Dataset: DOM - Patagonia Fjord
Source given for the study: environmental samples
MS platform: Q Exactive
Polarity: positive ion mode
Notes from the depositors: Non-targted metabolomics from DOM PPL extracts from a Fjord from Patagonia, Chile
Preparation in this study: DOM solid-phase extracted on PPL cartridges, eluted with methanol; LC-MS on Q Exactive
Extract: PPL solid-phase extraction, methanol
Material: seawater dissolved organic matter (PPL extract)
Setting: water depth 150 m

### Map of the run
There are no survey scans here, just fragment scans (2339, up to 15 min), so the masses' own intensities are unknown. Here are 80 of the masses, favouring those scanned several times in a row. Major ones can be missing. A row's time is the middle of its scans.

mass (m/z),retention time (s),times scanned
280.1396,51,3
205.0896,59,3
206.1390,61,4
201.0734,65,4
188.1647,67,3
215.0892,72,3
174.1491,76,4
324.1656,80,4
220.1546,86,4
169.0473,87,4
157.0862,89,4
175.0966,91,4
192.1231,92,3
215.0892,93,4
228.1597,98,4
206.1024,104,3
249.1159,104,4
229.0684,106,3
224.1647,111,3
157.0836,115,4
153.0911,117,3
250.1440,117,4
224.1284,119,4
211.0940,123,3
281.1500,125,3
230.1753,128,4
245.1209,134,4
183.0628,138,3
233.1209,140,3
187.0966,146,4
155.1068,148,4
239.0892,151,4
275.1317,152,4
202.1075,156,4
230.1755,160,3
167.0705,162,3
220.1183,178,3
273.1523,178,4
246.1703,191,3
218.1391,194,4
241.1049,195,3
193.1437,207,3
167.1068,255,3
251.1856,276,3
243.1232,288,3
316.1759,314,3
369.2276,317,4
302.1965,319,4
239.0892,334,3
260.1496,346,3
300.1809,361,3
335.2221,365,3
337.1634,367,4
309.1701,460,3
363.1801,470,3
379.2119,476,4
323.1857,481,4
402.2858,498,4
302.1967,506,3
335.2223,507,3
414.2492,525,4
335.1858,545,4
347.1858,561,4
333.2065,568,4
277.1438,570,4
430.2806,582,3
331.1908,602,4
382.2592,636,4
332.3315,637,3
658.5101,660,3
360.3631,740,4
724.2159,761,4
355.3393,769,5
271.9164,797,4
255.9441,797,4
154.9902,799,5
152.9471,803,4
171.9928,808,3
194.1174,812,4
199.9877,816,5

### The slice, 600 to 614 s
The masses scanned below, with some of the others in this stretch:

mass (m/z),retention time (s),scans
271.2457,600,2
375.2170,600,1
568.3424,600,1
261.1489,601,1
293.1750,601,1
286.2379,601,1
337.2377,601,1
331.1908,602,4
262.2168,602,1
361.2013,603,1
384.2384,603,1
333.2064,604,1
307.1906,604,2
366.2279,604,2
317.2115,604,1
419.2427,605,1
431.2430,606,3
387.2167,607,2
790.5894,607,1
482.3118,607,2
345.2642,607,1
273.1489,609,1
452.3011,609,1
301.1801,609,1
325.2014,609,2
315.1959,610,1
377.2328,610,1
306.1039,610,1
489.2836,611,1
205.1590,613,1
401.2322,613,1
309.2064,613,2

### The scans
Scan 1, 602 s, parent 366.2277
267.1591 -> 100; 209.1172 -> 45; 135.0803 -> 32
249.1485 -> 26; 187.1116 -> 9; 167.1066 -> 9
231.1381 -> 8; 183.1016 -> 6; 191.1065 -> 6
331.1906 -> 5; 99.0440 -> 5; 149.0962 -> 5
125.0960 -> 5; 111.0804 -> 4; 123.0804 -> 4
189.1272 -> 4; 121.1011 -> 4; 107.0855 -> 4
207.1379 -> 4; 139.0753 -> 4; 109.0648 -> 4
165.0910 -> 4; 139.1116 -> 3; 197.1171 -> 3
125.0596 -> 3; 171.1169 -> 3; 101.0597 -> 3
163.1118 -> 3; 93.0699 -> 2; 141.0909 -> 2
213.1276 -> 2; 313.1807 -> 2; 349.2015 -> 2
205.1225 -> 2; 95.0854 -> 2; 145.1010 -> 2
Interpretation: C20H32NO5+; most likely C20H28O5 as [M+NH4]+. No structure assigned.
Peak formulas, by exact mass:
  331.1906 C20H27O4+ (H2O + NH3 lost)
  267.1591 C15H23O4+ (C5H9NO lost)
  249.1485 C15H21O3+ (C5H11NO2 lost)
  231.1381 C15H19O2+ (C5H13NO3 lost)
  209.1172 C12H17O3+ (C8H15NO2 lost)
  207.1379 C13H19O2+ (C7H13NO3 lost)
  191.1065 C12H15O2+ (C8H17NO3 lost)
  189.1272 C13H17O+ (C7H15NO4 lost)
  187.1116 C13H15O+ (C7H17NO4 lost)
  183.1016 C10H15O3+ (C10H17NO2 lost)
  167.1066 C10H15O2+ (C10H17NO3 lost)
  139.0753 C8H11O2+
  125.0960 C8H13O+
  111.0804 C7H11O+
  109.0648 C7H9O+
  107.0855 C8H11+
  99.0440 C5H7O2+

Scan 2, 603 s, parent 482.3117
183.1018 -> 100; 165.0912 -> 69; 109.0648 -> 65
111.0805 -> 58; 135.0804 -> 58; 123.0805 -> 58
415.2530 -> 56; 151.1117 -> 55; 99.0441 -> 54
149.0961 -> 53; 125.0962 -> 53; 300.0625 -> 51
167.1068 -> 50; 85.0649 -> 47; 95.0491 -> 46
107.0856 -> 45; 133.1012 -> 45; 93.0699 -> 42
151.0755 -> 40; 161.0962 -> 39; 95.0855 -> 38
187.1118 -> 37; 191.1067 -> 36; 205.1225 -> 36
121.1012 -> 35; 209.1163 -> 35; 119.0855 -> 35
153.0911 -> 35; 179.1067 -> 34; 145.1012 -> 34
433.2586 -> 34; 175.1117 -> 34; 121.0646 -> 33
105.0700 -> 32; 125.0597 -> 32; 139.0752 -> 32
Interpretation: C26H44NO7+; most likely C26H40O7 as [M+NH4]+. No structure assigned.
Peak formulas, by exact mass:
  433.2586 C25H37O6+
  209.1163 C12H17O3+
  205.1225 C13H17O2+
  191.1067 C12H15O2+
  187.1118 C13H15O+
  183.1018 C10H15O3+
  179.1067 C11H15O2+
  175.1117 C12H15O+
  167.1068 C10H15O2+
  161.0962 C11H13O+
  153.0911 C9H13O2+
  151.1117 C10H15O+
  151.0755 C9H11O2+
  139.0752 C8H11O2+
  125.0962 C8H13O+
  119.0855 C9H11+
  111.0805 C7H11O+
  109.0648 C7H9O+
  107.0856 C8H11+
  105.0700 C8H9+
  99.0441 C5H7O2+
  95.0855 C7H11+
  95.0491 C6H7O+
  93.0699 C7H9+
  85.0649 C5H9O+

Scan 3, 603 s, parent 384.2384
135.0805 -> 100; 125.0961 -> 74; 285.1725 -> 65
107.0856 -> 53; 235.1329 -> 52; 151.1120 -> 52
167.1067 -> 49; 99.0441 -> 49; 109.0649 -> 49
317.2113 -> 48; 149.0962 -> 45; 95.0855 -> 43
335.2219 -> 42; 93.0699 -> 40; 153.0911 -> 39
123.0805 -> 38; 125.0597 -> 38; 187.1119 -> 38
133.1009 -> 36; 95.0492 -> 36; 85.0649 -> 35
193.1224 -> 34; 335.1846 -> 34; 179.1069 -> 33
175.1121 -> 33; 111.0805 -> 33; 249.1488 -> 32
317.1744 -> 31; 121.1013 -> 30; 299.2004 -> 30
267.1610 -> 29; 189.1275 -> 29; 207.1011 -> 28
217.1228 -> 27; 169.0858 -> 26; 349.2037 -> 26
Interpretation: Ion formula probably C20H34NO6+.
Peak formulas, by exact mass:
  335.1846 C19H27O5+
  317.1744 C19H25O4+
  285.1725 C18H23NO2+•
  267.1610 C18H21NO+•
  249.1488 C15H21O3+ (C5H13NO3 lost)
  235.1329 C14H19O3+ (C6H15NO3 lost)
  207.1011 C12H15O3+ (C8H19NO3 lost)
  193.1224 C12H17O2+ (C8H17NO4 lost)
  189.1275 C13H17O+ (C7H17NO5 lost)
  187.1119 C13H15O+
  179.1069 C11H15O2+
  175.1121 C12H15O+
  169.0858 C9H13O3+
  167.1067 C10H15O2+
  153.0911 C9H13O2+
  151.1120 C10H15O+
  125.0961 C8H13O+
  111.0805 C7H11O+
  109.0649 C7H9O+
  107.0856 C8H11+
  99.0441 C5H7O2+
  95.0855 C7H11+
  95.0492 C6H7O+
  93.0699 C7H9+
  85.0649 C5H9O+

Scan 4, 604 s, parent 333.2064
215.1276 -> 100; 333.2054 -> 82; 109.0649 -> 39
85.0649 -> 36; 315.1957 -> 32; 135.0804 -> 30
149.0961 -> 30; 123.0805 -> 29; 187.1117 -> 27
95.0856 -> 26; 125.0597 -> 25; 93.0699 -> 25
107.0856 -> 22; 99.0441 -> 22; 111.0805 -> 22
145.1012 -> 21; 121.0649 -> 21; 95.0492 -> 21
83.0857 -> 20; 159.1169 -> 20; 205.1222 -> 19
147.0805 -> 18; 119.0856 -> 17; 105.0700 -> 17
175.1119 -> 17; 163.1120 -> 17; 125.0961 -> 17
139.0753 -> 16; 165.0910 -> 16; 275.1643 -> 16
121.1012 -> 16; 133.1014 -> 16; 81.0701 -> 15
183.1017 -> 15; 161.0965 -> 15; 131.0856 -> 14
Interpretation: Composition C20H29O4+; not identified further.
Peak formulas, by exact mass:
  333.2054 precursor
  315.1957 C20H27O3+ (H2O lost)
  275.1643 C17H23O3+ (C3H6O lost)
  215.1276 C11H19O4+ (C9H10 lost)
  205.1222 C13H17O2+ (C7H12O2 lost)
  187.1117 C13H15O+ (C7H14O3 lost)
  183.1017 C10H15O3+ (C10H14O lost)
  175.1119 C12H15O+ (C8H14O3 lost)
  163.1120 C11H15O+ (C9H14O3 lost)
  161.0965 C11H13O+ (C9H16O3 lost)
  159.1169 C12H15+ (C8H14O4 lost)
  147.0805 C10H11O+ (C10H18O3 lost)
  139.0753 C8H11O2+ (C12H18O2 lost)
  131.0856 C10H11+
  125.0961 C8H13O+
  119.0856 C9H11+
  111.0805 C7H11O+
  109.0649 C7H9O+
  107.0856 C8H11+
  105.0700 C8H9+
  99.0441 C5H7O2+
  95.0856 C7H11+
  95.0492 C6H7O+
  93.0699 C7H9+
  85.0649 C5H9O+
  83.0857 C6H11+
  81.0701 C6H9+

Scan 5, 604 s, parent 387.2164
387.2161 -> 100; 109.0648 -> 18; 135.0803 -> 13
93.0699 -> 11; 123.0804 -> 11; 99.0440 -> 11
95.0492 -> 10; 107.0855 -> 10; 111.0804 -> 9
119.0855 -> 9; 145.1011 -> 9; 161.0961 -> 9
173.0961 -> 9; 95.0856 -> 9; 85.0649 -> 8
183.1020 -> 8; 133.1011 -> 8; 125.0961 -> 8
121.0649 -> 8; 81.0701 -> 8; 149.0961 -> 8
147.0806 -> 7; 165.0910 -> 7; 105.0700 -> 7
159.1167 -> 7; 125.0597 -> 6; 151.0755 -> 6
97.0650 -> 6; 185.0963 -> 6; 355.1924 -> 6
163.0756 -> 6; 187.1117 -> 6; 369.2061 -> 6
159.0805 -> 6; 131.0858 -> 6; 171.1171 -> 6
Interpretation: Ion formula probably C23H31O5+.
Peak formulas, by exact mass:
  387.2161 precursor
  369.2061 C23H29O4+ (H2O lost)
  187.1117 C13H15O+
  185.0963 C13H13O+
  183.1020 C10H15O3+
  173.0961 C12H13O+
  171.1171 C13H15+
  163.0756 C10H11O2+
  161.0961 C11H13O+
  159.1167 C12H15+
  159.0805 C11H11O+
  151.0755 C9H11O2+
  147.0806 C10H11O+
  131.0858 C10H11+
  125.0961 C8H13O+
  119.0855 C9H11+
  111.0804 C7H11O+
  109.0648 C7H9O+
  107.0855 C8H11+
  105.0700 C8H9+
  99.0440 C5H7O2+
  97.0650 C6H9O+
  95.0856 C7H11+
  95.0492 C6H7O+
  93.0699 C7H9+
  85.0649 C5H9O+
  81.0701 C6H9+

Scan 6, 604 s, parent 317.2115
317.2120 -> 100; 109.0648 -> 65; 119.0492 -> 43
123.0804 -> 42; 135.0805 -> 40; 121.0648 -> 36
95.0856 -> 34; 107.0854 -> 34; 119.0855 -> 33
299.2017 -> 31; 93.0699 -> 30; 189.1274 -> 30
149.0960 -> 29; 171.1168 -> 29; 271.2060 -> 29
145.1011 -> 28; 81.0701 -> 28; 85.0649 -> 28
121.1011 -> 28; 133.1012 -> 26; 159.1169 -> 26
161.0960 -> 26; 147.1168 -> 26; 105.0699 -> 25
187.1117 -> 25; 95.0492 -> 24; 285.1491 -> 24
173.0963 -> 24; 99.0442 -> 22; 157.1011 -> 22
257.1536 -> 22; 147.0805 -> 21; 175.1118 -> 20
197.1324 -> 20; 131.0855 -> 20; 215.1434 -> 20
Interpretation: Composition C20H29O3+; not identified further.
Peak formulas, by exact mass:
  317.2120 precursor
  271.2060 C19H27O+ (CH2O2 lost)
  257.1536 C17H21O2+ (C3H8O lost)
  215.1434 C15H19O+ (C5H10O2 lost)
  197.1324 C15H17+ (C5H12O3 lost)
  189.1274 C13H17O+ (C7H12O2 lost)
  187.1117 C13H15O+ (C7H14O2 lost)
  175.1118 C12H15O+ (C8H14O2 lost)
  173.0963 C12H13O+ (C8H16O2 lost)
  171.1168 C13H15+ (C7H14O3 lost)
  161.0960 C11H13O+ (C9H16O2 lost)
  159.1169 C12H15+ (C8H14O3 lost)
  157.1011 C12H13+ (C8H16O3 lost)
  147.1168 C11H15+ (C9H14O3 lost)
  147.0805 C10H11O+ (C10H18O2 lost)
  131.0855 C10H11+ (C10H18O3 lost)
  119.0855 C9H11+ (C11H18O3 lost)
  119.0492 C8H7O+ (C12H22O2 lost)
  109.0648 C7H9O+
  107.0854 C8H11+
  105.0699 C8H9+
  99.0442 C5H7O2+
  95.0856 C7H11+
  95.0492 C6H7O+
  93.0699 C7H9+
  85.0649 C5H9O+
  81.0701 C6H9+

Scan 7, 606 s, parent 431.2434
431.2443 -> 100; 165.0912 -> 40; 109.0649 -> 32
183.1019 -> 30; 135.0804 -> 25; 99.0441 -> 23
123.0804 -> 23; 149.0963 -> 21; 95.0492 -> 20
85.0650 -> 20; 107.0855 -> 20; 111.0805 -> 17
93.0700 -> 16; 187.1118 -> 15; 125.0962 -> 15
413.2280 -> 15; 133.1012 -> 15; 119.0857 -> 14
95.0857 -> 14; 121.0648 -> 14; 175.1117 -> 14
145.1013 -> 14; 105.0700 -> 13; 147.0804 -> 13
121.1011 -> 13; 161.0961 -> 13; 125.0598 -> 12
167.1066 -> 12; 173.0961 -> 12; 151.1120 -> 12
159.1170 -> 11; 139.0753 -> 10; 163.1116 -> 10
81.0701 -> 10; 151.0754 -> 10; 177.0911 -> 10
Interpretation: Ion formula probably C25H35O6+.
Peak formulas, by exact mass:
  431.2443 precursor
  187.1118 C13H15O+
  183.1019 C10H15O3+
  177.0911 C11H13O2+
  175.1117 C12H15O+
  173.0961 C12H13O+
  167.1066 C10H15O2+
  163.1116 C11H15O+
  161.0961 C11H13O+
  159.1170 C12H15+
  151.1120 C10H15O+
  151.0754 C9H11O2+
  147.0804 C10H11O+
  139.0753 C8H11O2+
  125.0962 C8H13O+
  119.0857 C9H11+
  111.0805 C7H11O+
  109.0649 C7H9O+
  107.0855 C8H11+
  105.0700 C8H9+
  99.0441 C5H7O2+
  95.0857 C7H11+
  95.0492 C6H7O+
  93.0700 C7H9+
  85.0650 C5H9O+
  81.0701 C6H9+

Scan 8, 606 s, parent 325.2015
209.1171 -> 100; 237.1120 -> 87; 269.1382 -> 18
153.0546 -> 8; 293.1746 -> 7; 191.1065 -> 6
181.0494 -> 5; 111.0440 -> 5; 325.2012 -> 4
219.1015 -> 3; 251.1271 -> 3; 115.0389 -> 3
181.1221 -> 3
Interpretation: Ion formula probably C18H29O5+.
Peak formulas, by exact mass:
  325.2012 precursor
  293.1746 C17H25O4+ (CH4O lost)
  269.1382 C14H21O5+ (C4H8 lost)
  237.1120 C13H17O4+ (C5H12O lost)
  209.1171 C12H17O3+ (C6H12O2 lost)
  191.1065 C12H15O2+ (C6H14O3 lost)
  181.0494 C9H9O4+ (C9H20O lost)
  153.0546 C8H9O3+ (C10H20O2 lost)
  111.0440 C6H7O2+

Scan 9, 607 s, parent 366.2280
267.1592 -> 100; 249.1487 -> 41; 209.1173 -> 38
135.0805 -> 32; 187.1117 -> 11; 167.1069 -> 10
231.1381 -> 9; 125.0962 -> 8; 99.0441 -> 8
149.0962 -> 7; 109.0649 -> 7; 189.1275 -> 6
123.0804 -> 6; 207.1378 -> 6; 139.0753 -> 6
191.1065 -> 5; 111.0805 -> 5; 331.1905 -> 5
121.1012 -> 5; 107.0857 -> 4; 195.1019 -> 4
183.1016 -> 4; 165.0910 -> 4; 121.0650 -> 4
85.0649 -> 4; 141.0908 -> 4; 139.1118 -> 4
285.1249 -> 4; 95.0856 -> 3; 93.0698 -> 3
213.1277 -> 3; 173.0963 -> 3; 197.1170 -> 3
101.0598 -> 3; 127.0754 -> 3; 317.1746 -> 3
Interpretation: C20H32NO5+; most likely C20H28O5 as [M+NH4]+. No structure assigned.
Peak formulas, by exact mass:
  331.1905 C20H27O4+ (H2O + NH3 lost)
  267.1592 C15H23O4+ (C5H9NO lost)
  249.1487 C15H21O3+ (C5H11NO2 lost)
  231.1381 C15H19O2+ (C5H13NO3 lost)
  209.1173 C12H17O3+ (C8H15NO2 lost)
  207.1378 C13H19O2+ (C7H13NO3 lost)
  195.1019 C11H15O3+ (C9H17NO2 lost)
  191.1065 C12H15O2+ (C8H17NO3 lost)
  189.1275 C13H17O+ (C7H15NO4 lost)
  187.1117 C13H15O+ (C7H17NO4 lost)
  183.1016 C10H15O3+ (C10H17NO2 lost)
  167.1069 C10H15O2+ (C10H17NO3 lost)
  139.0753 C8H11O2+
  125.0962 C8H13O+
  111.0805 C7H11O+
  109.0649 C7H9O+
  107.0857 C8H11+
  99.0441 C5H7O2+
  85.0649 C5H9O+

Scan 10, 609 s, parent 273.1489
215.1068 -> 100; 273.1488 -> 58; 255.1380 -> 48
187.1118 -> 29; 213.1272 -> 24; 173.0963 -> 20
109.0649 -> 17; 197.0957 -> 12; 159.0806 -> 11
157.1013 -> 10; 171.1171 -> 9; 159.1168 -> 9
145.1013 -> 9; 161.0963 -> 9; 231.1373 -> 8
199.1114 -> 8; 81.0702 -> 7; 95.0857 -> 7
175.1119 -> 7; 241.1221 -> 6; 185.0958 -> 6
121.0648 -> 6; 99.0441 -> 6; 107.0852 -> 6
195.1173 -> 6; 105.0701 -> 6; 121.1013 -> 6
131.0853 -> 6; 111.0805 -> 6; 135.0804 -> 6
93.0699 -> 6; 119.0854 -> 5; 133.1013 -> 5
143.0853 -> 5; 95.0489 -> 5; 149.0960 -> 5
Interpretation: Composition C17H21O3+; not identified further.
Peak formulas, by exact mass:
  273.1488 precursor
  255.1380 C17H19O2+ (H2O lost)
  241.1221 C16H17O2+ (CH4O lost)
  231.1373 C15H19O2+ (C2H2O lost)
  215.1068 C14H15O2+ (C3H6O lost)
  213.1272 C15H17O+ (C2H4O2 lost)
  199.1114 C14H15O+ (C3H6O2 lost)
  197.0957 C14H13O+ (C3H8O2 lost)
  195.1173 C15H15+ (C2H6O3 lost)
  187.1118 C13H15O+ (C4H6O2 lost)
  185.0958 C13H13O+ (C4H8O2 lost)
  175.1119 C12H15O+ (C5H6O2 lost)
  173.0963 C12H13O+ (C5H8O2 lost)
  171.1171 C13H15+ (C4H6O3 lost)
  161.0963 C11H13O+ (C6H8O2 lost)
  159.1168 C12H15+ (C5H6O3 lost)
  159.0806 C11H11O+ (C6H10O2 lost)
  157.1013 C12H13+ (C5H8O3 lost)
  143.0853 C11H11+ (C6H10O3 lost)
  131.0853 C10H11+ (C7H10O3 lost)
  119.0854 C9H11+ (C8H10O3 lost)
  111.0805 C7H11O+ (C10H10O2 lost)
  109.0649 C7H9O+ (C10H12O2 lost)
  107.0852 C8H11+ (C9H10O3 lost)
  105.0701 C8H9+ (C9H12O3 lost)
  99.0441 C5H7O2+ (C12H14O lost)
  95.0857 C7H11+ (C10H10O3 lost)
  95.0489 C6H7O+ (C11H14O2 lost)
  93.0699 C7H9+ (C10H12O3 lost)
  81.0702 C6H9+ (C11H12O3 lost)

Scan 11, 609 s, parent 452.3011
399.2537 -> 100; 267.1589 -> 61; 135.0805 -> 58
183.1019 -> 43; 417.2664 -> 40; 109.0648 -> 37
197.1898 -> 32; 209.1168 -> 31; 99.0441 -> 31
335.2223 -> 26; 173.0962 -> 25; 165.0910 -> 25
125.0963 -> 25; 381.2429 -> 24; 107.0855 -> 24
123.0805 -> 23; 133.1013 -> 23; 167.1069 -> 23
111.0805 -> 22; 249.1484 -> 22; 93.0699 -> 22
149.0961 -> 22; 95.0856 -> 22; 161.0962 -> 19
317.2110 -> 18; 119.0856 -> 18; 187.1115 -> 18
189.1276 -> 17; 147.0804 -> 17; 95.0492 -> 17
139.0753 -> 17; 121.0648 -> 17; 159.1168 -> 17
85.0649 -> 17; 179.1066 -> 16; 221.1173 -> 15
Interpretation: C25H42NO6+; most likely C25H38O6 as [M+NH4]+. No structure assigned.
Peak formulas, by exact mass:
  399.2537 C25H35O4+ (2 H2O + NH3 lost)
  381.2429 C25H33O3+
  335.2223 C20H31O4+ (C5H11NO2 lost)
  317.2110 C20H29O3+ (C5H13NO3 lost)
  267.1589 C15H23O4+ (C10H19NO2 lost)
  249.1484 C15H21O3+
  221.1173 C13H17O3+
  209.1168 C12H17O3+
  197.1898 C13H25O+
  189.1276 C13H17O+
  187.1115 C13H15O+
  183.1019 C10H15O3+
  179.1066 C11H15O2+
  173.0962 C12H13O+
  167.1069 C10H15O2+
  161.0962 C11H13O+
  159.1168 C12H15+
  147.0804 C10H11O+
  139.0753 C8H11O2+
  125.0963 C8H13O+
  119.0856 C9H11+
  111.0805 C7H11O+
  109.0648 C7H9O+
  107.0855 C8H11+
  99.0441 C5H7O2+
  95.0856 C7H11+
  95.0492 C6H7O+
  93.0699 C7H9+
  85.0649 C5H9O+

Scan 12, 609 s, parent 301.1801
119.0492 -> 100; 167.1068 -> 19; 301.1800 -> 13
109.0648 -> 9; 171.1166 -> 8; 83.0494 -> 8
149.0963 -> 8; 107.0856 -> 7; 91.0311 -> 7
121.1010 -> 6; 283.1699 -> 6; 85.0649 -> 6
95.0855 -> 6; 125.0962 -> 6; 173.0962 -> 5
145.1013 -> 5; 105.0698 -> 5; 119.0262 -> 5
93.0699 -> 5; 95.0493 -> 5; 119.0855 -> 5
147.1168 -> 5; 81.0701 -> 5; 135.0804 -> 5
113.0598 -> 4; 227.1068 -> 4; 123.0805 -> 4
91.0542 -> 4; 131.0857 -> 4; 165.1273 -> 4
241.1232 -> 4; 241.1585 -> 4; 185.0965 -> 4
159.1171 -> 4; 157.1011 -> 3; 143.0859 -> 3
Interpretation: Composition C19H25O3+; not identified further.
Peak formulas, by exact mass:
  301.1800 precursor
  283.1699 C19H23O2+ (H2O lost)
  227.1068 C15H15O2+ (C4H10O lost)
  173.0962 C12H13O+ (C7H12O2 lost)
  171.1166 C13H15+ (C6H10O3 lost)
  167.1068 C10H15O2+ (C9H10O lost)
  165.1273 C11H17O+ (C8H8O2 lost)
  147.1168 C11H15+ (C8H10O3 lost)
  131.0857 C10H11+ (C9H14O3 lost)
  125.0962 C8H13O+ (C11H12O2 lost)
  119.0855 C9H11+ (C10H14O3 lost)
  119.0492 C8H7O+ (C11H18O2 lost)
  113.0598 C6H9O2+ (C13H16O lost)
  109.0648 C7H9O+ (C12H16O2 lost)
  107.0856 C8H11+ (C11H14O3 lost)
  105.0698 C8H9+ (C11H16O3 lost)
  95.0855 C7H11+
  95.0493 C6H7O+
  93.0699 C7H9+
  91.0542 C7H7+
  85.0649 C5H9O+
  83.0494 C5H7O+
  81.0701 C6H9+

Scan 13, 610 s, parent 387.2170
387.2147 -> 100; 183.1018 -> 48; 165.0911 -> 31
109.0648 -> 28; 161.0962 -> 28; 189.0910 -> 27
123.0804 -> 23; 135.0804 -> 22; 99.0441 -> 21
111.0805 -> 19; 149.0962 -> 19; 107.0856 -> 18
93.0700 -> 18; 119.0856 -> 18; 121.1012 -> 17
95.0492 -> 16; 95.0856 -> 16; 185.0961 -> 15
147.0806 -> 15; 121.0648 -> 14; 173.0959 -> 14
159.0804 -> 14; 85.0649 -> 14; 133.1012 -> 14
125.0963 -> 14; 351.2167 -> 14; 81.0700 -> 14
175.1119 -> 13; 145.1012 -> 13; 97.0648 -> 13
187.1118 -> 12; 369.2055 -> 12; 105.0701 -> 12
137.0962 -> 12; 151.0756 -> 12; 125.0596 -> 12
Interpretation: Composition C23H31O5+; not identified further.
Peak formulas, by exact mass:
  387.2147 precursor
  369.2055 C23H29O4+ (H2O lost)
  189.0910 C12H13O2+ (C11H18O3 lost)
  187.1118 C13H15O+
  185.0961 C13H13O+
  183.1018 C10H15O3+
  175.1119 C12H15O+
  173.0959 C12H13O+
  161.0962 C11H13O+
  159.0804 C11H11O+
  151.0756 C9H11O2+
  147.0806 C10H11O+
  137.0962 C9H13O+
  125.0963 C8H13O+
  119.0856 C9H11+
  111.0805 C7H11O+
  109.0648 C7H9O+
  107.0856 C8H11+
  105.0701 C8H9+
  99.0441 C5H7O2+
  97.0648 C6H9O+
  95.0856 C7H11+
  95.0492 C6H7O+
  93.0700 C7H9+
  85.0649 C5H9O+
  81.0700 C6H9+

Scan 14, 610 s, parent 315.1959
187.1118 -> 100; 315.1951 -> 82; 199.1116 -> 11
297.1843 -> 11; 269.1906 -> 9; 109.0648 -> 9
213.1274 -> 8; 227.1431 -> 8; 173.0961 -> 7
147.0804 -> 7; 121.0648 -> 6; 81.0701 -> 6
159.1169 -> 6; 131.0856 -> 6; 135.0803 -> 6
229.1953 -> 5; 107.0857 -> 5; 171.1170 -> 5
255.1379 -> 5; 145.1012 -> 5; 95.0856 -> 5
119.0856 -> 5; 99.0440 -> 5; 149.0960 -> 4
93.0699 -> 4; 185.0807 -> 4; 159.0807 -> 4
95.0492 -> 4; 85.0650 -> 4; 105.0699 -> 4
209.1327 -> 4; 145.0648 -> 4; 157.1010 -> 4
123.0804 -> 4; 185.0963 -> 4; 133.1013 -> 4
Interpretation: Composition C20H27O3+; not identified further. Likely class: Prenol lipids.
Peak formulas, by exact mass:
  315.1951 precursor
  297.1843 C20H25O2+ (H2O lost)
  269.1906 C19H25O+ (CH2O2 lost)
  255.1379 C17H19O2+ (C3H8O lost)
  229.1953 C17H25+ (C3H2O3 lost)
  227.1431 C16H19O+ (C4H8O2 lost)
  213.1274 C15H17O+ (C5H10O2 lost)
  199.1116 C14H15O+ (C6H12O2 lost)
  187.1118 C13H15O+ (C7H12O2 lost)
  173.0961 C12H13O+ (C8H14O2 lost)
  171.1170 C13H15+ (C7H12O3 lost)
  159.1169 C12H15+ (C8H12O3 lost)
  159.0807 C11H11O+ (C9H16O2 lost)
  147.0804 C10H11O+ (C10H16O2 lost)
  131.0856 C10H11+ (C10H16O3 lost)
  119.0856 C9H11+ (C11H16O3 lost)
  109.0648 C7H9O+
  107.0857 C8H11+
  105.0699 C8H9+
  99.0440 C5H7O2+
  95.0856 C7H11+
  95.0492 C6H7O+
  93.0699 C7H9+
  85.0650 C5H9O+
  81.0701 C6H9+

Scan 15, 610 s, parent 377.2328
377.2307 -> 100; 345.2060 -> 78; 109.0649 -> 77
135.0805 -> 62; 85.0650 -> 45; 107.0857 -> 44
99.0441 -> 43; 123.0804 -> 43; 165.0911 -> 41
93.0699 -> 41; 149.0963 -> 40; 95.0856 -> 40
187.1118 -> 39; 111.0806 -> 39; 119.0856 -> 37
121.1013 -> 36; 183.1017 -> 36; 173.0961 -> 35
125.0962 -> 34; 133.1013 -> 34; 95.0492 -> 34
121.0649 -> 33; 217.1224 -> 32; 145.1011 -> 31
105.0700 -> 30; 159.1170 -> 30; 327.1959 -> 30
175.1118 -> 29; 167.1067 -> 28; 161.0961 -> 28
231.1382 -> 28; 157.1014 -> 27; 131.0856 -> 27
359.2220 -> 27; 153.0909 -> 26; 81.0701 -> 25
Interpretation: Composition C22H33O5+; not identified further.
Peak formulas, by exact mass:
  377.2307 precursor
  359.2220 C22H31O4+ (H2O lost)
  345.2060 C21H29O4+ (CH4O lost)
  327.1959 C21H27O3+
  231.1382 C15H19O2+ (C7H14O3 lost)
  217.1224 C14H17O2+ (C8H16O3 lost)
  187.1118 C13H15O+ (C9H18O4 lost)
  183.1017 C10H15O3+ (C12H18O2 lost)
  175.1118 C12H15O+
  173.0961 C12H13O+
  167.1067 C10H15O2+
  161.0961 C11H13O+
  159.1170 C12H15+
  157.1014 C12H13+
  153.0909 C9H13O2+
  131.0856 C10H11+
  125.0962 C8H13O+
  119.0856 C9H11+
  111.0806 C7H11O+
  109.0649 C7H9O+
  107.0857 C8H11+
  105.0700 C8H9+
  99.0441 C5H7O2+
  95.0856 C7H11+
  95.0492 C6H7O+
  93.0699 C7H9+
  85.0650 C5H9O+
  81.0701 C6H9+

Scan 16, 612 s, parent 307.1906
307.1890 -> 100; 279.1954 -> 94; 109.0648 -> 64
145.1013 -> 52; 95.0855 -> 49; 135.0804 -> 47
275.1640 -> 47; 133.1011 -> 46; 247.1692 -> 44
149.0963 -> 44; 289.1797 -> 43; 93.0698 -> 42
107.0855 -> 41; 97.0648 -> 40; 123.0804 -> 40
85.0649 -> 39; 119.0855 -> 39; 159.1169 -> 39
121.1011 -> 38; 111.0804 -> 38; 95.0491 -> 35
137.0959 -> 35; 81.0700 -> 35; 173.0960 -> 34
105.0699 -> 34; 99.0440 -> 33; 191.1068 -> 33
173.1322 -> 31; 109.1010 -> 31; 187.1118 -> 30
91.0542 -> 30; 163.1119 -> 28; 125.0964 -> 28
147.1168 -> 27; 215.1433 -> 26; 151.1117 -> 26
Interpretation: Composition C18H27O4+; not identified further.
Peak formulas, by exact mass:
  307.1890 precursor
  289.1797 C18H25O3+ (H2O lost)
  279.1954 C17H27O3+ (CO lost)
  275.1640 C17H23O3+ (CH4O lost)
  247.1692 C16H23O2+ (C2H4O2 lost)
  215.1433 C15H19O+ (C3H8O3 lost)
  191.1068 C12H15O2+ (C6H12O2 lost)
  187.1118 C13H15O+ (C5H12O3 lost)
  173.1322 C13H17+ (C5H10O4 lost)
  173.0960 C12H13O+ (C6H14O3 lost)
  163.1119 C11H15O+ (C7H12O3 lost)
  159.1169 C12H15+ (C6H12O4 lost)
  151.1117 C10H15O+ (C8H12O3 lost)
  147.1168 C11H15+ (C7H12O4 lost)
  137.0959 C9H13O+ (C9H14O3 lost)
  125.0964 C8H13O+ (C10H14O3 lost)
  119.0855 C9H11+ (C9H16O4 lost)
  111.0804 C7H11O+ (C11H16O3 lost)
  109.1010 C8H13+ (C10H14O4 lost)
  109.0648 C7H9O+ (C11H18O3 lost)
  107.0855 C8H11+
  105.0699 C8H9+
  99.0440 C5H7O2+
  97.0648 C6H9O+
  95.0855 C7H11+
  95.0491 C6H7O+
  93.0698 C7H9+
  91.0542 C7H7+
  85.0649 C5H9O+
  81.0700 C6H9+

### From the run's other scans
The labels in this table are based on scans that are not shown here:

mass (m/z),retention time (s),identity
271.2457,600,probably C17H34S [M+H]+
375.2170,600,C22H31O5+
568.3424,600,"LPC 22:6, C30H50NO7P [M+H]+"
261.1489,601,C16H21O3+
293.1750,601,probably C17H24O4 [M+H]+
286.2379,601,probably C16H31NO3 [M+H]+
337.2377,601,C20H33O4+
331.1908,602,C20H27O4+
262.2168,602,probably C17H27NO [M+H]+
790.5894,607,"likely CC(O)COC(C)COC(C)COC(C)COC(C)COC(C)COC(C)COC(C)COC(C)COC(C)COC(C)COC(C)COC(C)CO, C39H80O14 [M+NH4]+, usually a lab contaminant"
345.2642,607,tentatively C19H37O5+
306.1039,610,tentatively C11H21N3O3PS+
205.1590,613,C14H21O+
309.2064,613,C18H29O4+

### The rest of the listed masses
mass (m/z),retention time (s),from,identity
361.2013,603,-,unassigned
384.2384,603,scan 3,tentatively C20H34NO6+
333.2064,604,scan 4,C20H29O4+
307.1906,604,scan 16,C18H27O4+
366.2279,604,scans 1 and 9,probably C20H28O5 [M+NH4]+
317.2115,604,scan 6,C20H29O3+
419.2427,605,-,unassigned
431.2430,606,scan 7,tentatively C25H35O6+
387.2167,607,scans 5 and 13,tentatively C23H31O5+
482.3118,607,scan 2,probably C26H40O7 [M+NH4]+
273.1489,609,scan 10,C17H21O3+
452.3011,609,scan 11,probably C25H38O6 [M+NH4]+
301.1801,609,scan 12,C19H25O3+
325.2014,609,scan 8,tentatively C18H29O5+
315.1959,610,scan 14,C20H27O3+
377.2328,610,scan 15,C22H33O5+
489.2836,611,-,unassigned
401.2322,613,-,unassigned